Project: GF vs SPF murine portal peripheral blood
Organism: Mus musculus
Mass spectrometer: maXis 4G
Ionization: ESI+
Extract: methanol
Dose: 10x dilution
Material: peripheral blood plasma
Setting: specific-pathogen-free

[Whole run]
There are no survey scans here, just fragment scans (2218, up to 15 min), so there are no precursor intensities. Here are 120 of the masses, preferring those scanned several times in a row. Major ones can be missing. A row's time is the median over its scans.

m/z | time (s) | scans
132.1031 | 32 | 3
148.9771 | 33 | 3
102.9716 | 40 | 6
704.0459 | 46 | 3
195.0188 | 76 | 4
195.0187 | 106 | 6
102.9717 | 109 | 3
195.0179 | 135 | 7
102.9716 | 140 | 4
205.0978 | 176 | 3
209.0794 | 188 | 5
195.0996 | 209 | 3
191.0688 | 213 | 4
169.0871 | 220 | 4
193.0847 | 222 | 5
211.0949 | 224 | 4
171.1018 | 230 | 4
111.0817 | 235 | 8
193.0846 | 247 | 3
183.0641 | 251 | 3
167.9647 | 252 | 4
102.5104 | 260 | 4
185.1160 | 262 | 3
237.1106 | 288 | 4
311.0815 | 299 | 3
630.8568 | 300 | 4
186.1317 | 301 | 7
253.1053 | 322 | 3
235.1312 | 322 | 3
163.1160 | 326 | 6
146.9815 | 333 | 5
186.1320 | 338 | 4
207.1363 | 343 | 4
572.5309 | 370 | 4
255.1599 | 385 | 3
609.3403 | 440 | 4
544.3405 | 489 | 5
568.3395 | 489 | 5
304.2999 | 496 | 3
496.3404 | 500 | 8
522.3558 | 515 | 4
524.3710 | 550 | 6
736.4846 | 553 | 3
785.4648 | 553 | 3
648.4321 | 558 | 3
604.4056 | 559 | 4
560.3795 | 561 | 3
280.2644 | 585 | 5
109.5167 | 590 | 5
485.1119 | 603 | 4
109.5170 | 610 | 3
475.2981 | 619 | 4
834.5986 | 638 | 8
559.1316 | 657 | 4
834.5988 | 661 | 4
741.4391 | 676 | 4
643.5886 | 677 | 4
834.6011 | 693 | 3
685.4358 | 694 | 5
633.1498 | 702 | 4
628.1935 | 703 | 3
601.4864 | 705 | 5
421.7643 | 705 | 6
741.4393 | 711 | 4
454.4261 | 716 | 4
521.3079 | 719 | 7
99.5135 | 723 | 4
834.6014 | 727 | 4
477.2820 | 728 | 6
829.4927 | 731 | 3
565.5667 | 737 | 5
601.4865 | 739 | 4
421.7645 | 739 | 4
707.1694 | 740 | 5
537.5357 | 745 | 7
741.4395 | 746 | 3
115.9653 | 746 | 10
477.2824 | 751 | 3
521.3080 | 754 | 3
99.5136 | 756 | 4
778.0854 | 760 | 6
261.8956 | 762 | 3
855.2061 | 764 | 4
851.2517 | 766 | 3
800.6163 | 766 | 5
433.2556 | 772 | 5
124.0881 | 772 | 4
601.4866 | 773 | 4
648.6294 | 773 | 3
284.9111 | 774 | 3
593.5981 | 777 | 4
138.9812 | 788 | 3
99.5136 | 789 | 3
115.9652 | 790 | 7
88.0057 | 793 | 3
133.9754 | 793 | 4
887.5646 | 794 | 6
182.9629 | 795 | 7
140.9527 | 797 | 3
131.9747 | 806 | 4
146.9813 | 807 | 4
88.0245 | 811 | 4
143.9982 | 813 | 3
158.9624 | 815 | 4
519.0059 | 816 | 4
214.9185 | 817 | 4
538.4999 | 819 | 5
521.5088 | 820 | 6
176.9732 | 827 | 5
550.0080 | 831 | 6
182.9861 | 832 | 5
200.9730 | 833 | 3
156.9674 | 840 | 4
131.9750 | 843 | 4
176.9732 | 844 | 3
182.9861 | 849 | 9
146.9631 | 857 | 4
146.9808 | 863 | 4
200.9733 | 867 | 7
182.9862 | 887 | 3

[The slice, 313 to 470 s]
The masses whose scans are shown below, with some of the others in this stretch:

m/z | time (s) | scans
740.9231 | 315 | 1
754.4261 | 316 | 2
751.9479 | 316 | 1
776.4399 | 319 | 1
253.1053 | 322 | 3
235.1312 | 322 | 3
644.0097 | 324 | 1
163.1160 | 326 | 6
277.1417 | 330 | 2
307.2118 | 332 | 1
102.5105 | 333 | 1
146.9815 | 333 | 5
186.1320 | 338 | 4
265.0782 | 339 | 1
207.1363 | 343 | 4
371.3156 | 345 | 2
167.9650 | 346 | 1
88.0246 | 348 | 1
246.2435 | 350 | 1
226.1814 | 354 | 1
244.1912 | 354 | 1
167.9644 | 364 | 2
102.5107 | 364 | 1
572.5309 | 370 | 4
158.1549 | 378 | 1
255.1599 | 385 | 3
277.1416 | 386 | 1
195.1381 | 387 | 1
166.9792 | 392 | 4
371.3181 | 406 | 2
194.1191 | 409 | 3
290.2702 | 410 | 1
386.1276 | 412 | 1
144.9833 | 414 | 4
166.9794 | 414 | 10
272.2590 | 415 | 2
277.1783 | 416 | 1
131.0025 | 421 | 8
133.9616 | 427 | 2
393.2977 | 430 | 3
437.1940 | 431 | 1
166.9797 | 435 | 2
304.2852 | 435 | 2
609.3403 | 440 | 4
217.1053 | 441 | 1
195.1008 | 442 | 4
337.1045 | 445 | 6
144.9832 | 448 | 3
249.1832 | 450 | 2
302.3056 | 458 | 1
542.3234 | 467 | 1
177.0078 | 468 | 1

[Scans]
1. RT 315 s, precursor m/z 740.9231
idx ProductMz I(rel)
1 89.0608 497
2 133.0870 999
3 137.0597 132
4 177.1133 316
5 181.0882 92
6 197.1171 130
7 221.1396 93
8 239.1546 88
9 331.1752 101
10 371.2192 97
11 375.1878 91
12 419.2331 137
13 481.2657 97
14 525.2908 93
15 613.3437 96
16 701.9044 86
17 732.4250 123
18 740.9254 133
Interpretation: No annotation.

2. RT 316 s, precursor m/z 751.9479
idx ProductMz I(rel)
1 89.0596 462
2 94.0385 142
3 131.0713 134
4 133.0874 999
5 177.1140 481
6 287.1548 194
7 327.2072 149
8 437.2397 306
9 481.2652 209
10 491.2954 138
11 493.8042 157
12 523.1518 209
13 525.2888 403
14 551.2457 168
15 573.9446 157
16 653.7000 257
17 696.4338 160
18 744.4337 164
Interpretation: Not annotated.

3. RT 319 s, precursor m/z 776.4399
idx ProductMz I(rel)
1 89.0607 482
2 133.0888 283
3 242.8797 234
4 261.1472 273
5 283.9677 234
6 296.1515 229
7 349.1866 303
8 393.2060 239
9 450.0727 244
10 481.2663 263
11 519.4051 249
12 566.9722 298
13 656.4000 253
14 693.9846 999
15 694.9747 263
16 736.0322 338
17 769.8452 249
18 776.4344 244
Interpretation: No confident match or formula.

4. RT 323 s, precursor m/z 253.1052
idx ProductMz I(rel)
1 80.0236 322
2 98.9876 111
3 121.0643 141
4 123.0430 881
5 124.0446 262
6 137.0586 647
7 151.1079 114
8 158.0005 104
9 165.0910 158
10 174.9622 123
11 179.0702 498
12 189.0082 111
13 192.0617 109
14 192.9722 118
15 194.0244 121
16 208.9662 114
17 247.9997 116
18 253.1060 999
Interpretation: Precursor loses C5H8O4 to 121.0643.

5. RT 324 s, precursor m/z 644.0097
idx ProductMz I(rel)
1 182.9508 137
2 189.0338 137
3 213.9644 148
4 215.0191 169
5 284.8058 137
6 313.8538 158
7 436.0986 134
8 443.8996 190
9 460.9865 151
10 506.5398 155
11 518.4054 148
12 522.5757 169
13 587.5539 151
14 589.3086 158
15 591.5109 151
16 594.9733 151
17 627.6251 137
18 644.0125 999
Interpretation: Likely inorganic or metal-containing ion. Confidence 0.65.

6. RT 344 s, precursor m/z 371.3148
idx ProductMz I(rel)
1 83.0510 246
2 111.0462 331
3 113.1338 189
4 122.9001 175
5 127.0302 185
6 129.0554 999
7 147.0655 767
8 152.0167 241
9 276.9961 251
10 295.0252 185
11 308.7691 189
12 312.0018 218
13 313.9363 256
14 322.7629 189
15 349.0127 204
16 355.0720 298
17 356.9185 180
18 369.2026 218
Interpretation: Tentative composition C22H43O4+. Some main peaks are unassigned, so the spectrum may be mixed.

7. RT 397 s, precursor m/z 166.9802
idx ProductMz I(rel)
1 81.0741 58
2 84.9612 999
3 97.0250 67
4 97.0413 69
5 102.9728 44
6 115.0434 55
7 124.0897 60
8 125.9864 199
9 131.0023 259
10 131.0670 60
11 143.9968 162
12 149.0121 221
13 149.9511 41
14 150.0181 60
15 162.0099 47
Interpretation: Probably not a sample metabolite as such: iron adduct ion, FeC6H7O2+. Confidence 0.90.

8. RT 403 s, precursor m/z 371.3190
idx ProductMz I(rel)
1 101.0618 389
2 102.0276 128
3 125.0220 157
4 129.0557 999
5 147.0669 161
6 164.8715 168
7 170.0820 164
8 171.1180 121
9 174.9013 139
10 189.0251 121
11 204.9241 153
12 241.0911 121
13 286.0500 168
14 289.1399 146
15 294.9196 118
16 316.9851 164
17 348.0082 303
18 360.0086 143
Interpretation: Unknown.

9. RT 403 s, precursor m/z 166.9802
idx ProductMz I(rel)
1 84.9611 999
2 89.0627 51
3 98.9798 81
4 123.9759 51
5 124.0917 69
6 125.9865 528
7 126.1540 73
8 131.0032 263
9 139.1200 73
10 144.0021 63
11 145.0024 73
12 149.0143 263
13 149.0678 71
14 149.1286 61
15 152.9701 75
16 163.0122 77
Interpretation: Probably not a sample metabolite as such: iron adduct ion, FeC6H7O2+. Confidence 0.90.

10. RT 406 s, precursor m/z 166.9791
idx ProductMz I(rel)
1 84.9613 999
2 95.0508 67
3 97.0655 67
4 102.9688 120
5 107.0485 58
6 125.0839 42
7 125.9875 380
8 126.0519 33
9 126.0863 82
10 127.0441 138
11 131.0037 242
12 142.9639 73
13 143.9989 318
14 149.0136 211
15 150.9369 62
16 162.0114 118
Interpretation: Probably not a sample metabolite as such: iron adduct ion, FeC6H7O2+. Confidence 0.90.

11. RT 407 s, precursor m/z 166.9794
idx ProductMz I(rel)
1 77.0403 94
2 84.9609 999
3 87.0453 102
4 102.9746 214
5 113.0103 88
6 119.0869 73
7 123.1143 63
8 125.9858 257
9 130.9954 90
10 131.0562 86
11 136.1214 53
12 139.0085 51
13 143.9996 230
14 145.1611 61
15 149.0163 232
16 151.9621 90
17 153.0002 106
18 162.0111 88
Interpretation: Probably not a sample metabolite as such: iron adduct ion, FeC6H7O2+. Confidence 0.90.

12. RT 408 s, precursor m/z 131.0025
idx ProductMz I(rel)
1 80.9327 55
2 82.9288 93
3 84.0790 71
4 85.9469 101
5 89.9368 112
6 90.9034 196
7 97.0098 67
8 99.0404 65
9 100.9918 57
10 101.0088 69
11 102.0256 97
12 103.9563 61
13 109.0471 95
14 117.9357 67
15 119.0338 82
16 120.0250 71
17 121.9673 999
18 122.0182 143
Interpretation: Likely inorganic or metal-containing ion. A better scan would help confirm this. Confidence 0.76.

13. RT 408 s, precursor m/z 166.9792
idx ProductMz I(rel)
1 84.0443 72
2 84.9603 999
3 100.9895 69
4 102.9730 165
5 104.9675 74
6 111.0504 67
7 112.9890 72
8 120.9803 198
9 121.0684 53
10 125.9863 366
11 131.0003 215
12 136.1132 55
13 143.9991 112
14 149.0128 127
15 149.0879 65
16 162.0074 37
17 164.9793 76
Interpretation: Likely inorganic or metal-containing ion. Confidence 0.80.

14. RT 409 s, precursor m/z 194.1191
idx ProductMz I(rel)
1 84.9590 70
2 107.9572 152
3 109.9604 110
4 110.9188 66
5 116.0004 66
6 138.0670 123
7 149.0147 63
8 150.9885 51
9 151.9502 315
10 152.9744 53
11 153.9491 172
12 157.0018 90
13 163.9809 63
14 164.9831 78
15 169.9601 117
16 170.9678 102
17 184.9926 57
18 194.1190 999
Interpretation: Likely inorganic or metal-containing ion. A better scan would help confirm this. Confidence 0.78.

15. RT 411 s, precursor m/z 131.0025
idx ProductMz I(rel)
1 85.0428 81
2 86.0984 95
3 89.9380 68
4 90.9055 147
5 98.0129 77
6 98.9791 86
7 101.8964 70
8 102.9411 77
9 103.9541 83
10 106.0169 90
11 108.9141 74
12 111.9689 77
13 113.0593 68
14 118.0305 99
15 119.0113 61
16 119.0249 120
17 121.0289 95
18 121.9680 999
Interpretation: Likely inorganic or metal-containing ion. A better scan would help confirm this. Confidence 0.78.

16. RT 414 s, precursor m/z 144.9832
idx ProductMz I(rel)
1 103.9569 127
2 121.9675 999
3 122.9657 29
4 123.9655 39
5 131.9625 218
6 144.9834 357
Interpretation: Probably not a sample metabolite as such: chromium adduct ion, CrC2H7NO3+. A better scan would help confirm this. Confidence 0.82.

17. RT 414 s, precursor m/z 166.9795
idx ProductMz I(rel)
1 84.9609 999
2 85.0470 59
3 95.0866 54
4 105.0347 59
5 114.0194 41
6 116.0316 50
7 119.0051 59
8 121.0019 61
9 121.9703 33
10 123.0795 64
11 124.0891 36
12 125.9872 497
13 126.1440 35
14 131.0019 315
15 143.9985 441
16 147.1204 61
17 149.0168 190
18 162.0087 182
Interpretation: Probably not a sample metabolite as such: iron adduct ion, FeC6H7O2+. Confidence 0.90.

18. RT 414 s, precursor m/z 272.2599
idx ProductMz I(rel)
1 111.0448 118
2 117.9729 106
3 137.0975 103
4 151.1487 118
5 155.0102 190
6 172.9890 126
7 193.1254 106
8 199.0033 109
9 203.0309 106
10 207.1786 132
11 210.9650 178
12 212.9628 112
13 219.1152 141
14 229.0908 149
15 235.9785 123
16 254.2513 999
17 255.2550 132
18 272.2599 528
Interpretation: The ion is C16H34NO2+. A better scan would help confirm this.

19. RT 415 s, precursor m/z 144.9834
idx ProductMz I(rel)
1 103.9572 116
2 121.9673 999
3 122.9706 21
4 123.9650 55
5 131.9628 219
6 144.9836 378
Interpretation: Probably not a sample metabolite as such: chromium adduct ion, CrC2H7NO3+. A better scan would help confirm this. Confidence 0.78.

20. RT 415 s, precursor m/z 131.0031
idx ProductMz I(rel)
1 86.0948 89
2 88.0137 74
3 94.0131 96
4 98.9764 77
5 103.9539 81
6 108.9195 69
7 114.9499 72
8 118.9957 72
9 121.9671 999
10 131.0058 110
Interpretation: Likely inorganic or metal-containing ion. Confidence 0.80.

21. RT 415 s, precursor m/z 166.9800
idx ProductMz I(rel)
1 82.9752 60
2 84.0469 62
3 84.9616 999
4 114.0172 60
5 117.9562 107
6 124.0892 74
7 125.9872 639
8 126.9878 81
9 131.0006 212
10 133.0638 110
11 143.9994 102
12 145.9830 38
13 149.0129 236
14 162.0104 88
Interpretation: Probably not a sample metabolite as such: iron adduct ion, FeC6H7O2+. Confidence 0.90.

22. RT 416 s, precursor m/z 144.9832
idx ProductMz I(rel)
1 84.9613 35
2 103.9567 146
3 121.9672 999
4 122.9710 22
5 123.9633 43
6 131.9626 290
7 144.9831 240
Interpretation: Probably not a sample metabolite as such: chromium adduct ion, CrC2H7NO3+. A better scan would help confirm this. Confidence 0.83.

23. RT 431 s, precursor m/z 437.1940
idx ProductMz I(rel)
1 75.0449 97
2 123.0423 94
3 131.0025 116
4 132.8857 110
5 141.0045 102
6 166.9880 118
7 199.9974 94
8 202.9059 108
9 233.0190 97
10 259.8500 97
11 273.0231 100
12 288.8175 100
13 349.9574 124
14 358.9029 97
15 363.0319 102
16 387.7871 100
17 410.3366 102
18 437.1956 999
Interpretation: Tentative composition C24H30NaO6+. Another ion of the same compound would help confirm this.

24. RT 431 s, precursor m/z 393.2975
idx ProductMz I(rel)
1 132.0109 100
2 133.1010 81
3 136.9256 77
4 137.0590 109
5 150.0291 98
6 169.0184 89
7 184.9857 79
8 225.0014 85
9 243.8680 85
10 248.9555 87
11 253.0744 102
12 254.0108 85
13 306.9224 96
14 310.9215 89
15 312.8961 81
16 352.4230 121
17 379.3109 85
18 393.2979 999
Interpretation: Tentative composition C22H42NaO4+. Another ion of the same compound would help confirm this.

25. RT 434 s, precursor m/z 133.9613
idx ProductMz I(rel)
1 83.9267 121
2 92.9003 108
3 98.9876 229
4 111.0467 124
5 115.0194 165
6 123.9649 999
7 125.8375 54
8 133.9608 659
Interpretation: Likely inorganic or metal-containing ion. Confidence 0.65.

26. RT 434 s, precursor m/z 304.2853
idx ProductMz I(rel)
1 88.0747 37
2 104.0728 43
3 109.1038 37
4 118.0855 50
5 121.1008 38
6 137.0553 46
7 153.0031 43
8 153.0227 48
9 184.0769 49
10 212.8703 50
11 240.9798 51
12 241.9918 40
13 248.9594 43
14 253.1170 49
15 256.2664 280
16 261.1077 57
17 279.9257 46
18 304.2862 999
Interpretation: Tentative composition C17H38NO3+.

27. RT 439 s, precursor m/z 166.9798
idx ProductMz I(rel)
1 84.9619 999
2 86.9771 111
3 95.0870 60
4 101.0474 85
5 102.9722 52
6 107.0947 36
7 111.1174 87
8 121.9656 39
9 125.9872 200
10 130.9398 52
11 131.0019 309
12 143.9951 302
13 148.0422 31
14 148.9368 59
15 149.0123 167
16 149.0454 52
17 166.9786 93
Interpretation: Probably not a sample metabolite as such: iron adduct ion, FeC6H7O2+. Confidence 0.90.

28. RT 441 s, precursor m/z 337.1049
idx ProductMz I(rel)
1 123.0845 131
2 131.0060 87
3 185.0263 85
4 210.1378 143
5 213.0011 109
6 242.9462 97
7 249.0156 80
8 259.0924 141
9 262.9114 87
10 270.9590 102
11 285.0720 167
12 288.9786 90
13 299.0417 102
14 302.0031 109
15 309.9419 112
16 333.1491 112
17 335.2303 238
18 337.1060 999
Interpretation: Not annotated.

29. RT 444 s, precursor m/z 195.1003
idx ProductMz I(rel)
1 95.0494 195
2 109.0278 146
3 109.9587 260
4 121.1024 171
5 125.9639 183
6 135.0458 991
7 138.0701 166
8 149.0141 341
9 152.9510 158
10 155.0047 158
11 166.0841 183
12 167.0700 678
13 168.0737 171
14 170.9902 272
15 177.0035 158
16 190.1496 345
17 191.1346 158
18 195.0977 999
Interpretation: Precursor loses C2H4 to 167.0700.

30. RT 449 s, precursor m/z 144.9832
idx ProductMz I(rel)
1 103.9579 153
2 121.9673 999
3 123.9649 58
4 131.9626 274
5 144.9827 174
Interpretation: Tentative composition C5H2N2NaS+. This spectrum alone may not be enough to confirm it. Some main peaks are unassigned, so the spectrum may be mixed.

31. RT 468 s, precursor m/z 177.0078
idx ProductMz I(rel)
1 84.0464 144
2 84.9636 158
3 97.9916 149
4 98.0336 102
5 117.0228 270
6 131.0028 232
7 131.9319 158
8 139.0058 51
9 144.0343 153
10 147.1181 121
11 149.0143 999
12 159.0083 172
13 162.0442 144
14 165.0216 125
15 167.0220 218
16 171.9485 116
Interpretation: Precursor loses CO to 149.0143, CH2O2 to 131.0028.

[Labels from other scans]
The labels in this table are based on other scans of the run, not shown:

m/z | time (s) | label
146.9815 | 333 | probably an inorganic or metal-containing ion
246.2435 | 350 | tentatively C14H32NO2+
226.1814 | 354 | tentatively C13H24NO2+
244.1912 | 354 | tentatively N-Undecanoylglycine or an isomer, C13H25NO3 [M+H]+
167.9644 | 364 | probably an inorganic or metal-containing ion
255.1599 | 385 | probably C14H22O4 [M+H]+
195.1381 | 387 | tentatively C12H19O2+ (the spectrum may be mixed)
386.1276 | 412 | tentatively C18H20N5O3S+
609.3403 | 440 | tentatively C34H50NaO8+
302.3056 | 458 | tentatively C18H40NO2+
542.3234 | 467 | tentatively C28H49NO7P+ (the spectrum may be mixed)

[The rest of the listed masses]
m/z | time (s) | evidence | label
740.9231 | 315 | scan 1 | unlabelled
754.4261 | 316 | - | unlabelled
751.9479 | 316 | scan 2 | unlabelled
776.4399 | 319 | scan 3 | unlabelled
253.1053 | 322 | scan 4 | unlabelled
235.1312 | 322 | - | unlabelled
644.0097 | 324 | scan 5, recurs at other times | probably an inorganic or metal-containing ion (perhaps background, or a peak's tail)
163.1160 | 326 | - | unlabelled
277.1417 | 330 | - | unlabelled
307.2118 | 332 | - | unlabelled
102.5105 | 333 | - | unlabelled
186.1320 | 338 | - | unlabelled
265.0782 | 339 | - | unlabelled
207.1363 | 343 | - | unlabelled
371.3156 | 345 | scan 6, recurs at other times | tentatively C22H43O4+ (the spectrum may be mixed) (perhaps background, or a peak's tail)
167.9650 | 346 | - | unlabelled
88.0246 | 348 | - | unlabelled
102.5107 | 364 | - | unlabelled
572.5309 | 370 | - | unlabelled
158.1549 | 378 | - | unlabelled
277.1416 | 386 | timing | probably [M+Na]+ of the molecule that gives 255.1599 (C14H22O4)
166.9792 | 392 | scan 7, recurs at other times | probably an iron adduct ion (perhaps background, or a peak's tail)
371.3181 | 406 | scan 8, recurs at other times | unlabelled (perhaps background, or a peak's tail)
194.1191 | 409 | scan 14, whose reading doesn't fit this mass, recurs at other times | unlabelled (perhaps background, or a peak's tail)
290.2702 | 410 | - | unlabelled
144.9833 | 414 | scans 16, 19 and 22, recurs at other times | probably a chromium adduct ion (perhaps background, or a peak's tail)
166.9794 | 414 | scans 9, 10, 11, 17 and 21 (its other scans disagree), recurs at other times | probably an iron adduct ion (perhaps background, or a peak's tail)
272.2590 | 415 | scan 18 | probably C16H34NO2+
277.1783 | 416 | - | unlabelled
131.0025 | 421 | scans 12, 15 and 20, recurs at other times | probably an inorganic or metal-containing ion (perhaps background, or a peak's tail)
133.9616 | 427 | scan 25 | probably an inorganic or metal-containing ion
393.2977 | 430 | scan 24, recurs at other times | tentatively C22H42NaO4+ (perhaps background, or a peak's tail)
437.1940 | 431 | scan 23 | tentatively C24H30NaO6+
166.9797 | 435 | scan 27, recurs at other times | probably an iron adduct ion (perhaps background, or a peak's tail)
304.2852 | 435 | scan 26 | tentatively C17H38NO3+
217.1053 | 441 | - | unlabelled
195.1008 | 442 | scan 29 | unlabelled
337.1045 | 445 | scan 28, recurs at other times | unlabelled (perhaps background, or a peak's tail)
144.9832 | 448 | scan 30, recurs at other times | tentatively C5H2N2NaS+ (the spectrum may be mixed) (perhaps background, or a peak's tail)
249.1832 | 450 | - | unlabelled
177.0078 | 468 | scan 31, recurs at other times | unlabelled (perhaps background, or a peak's tail)

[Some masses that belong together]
- At 385 s, 2 masses probably come from one molecule, C14H22O4: 255.1599 [M+H]+ and 277.1416 [M+Na]+.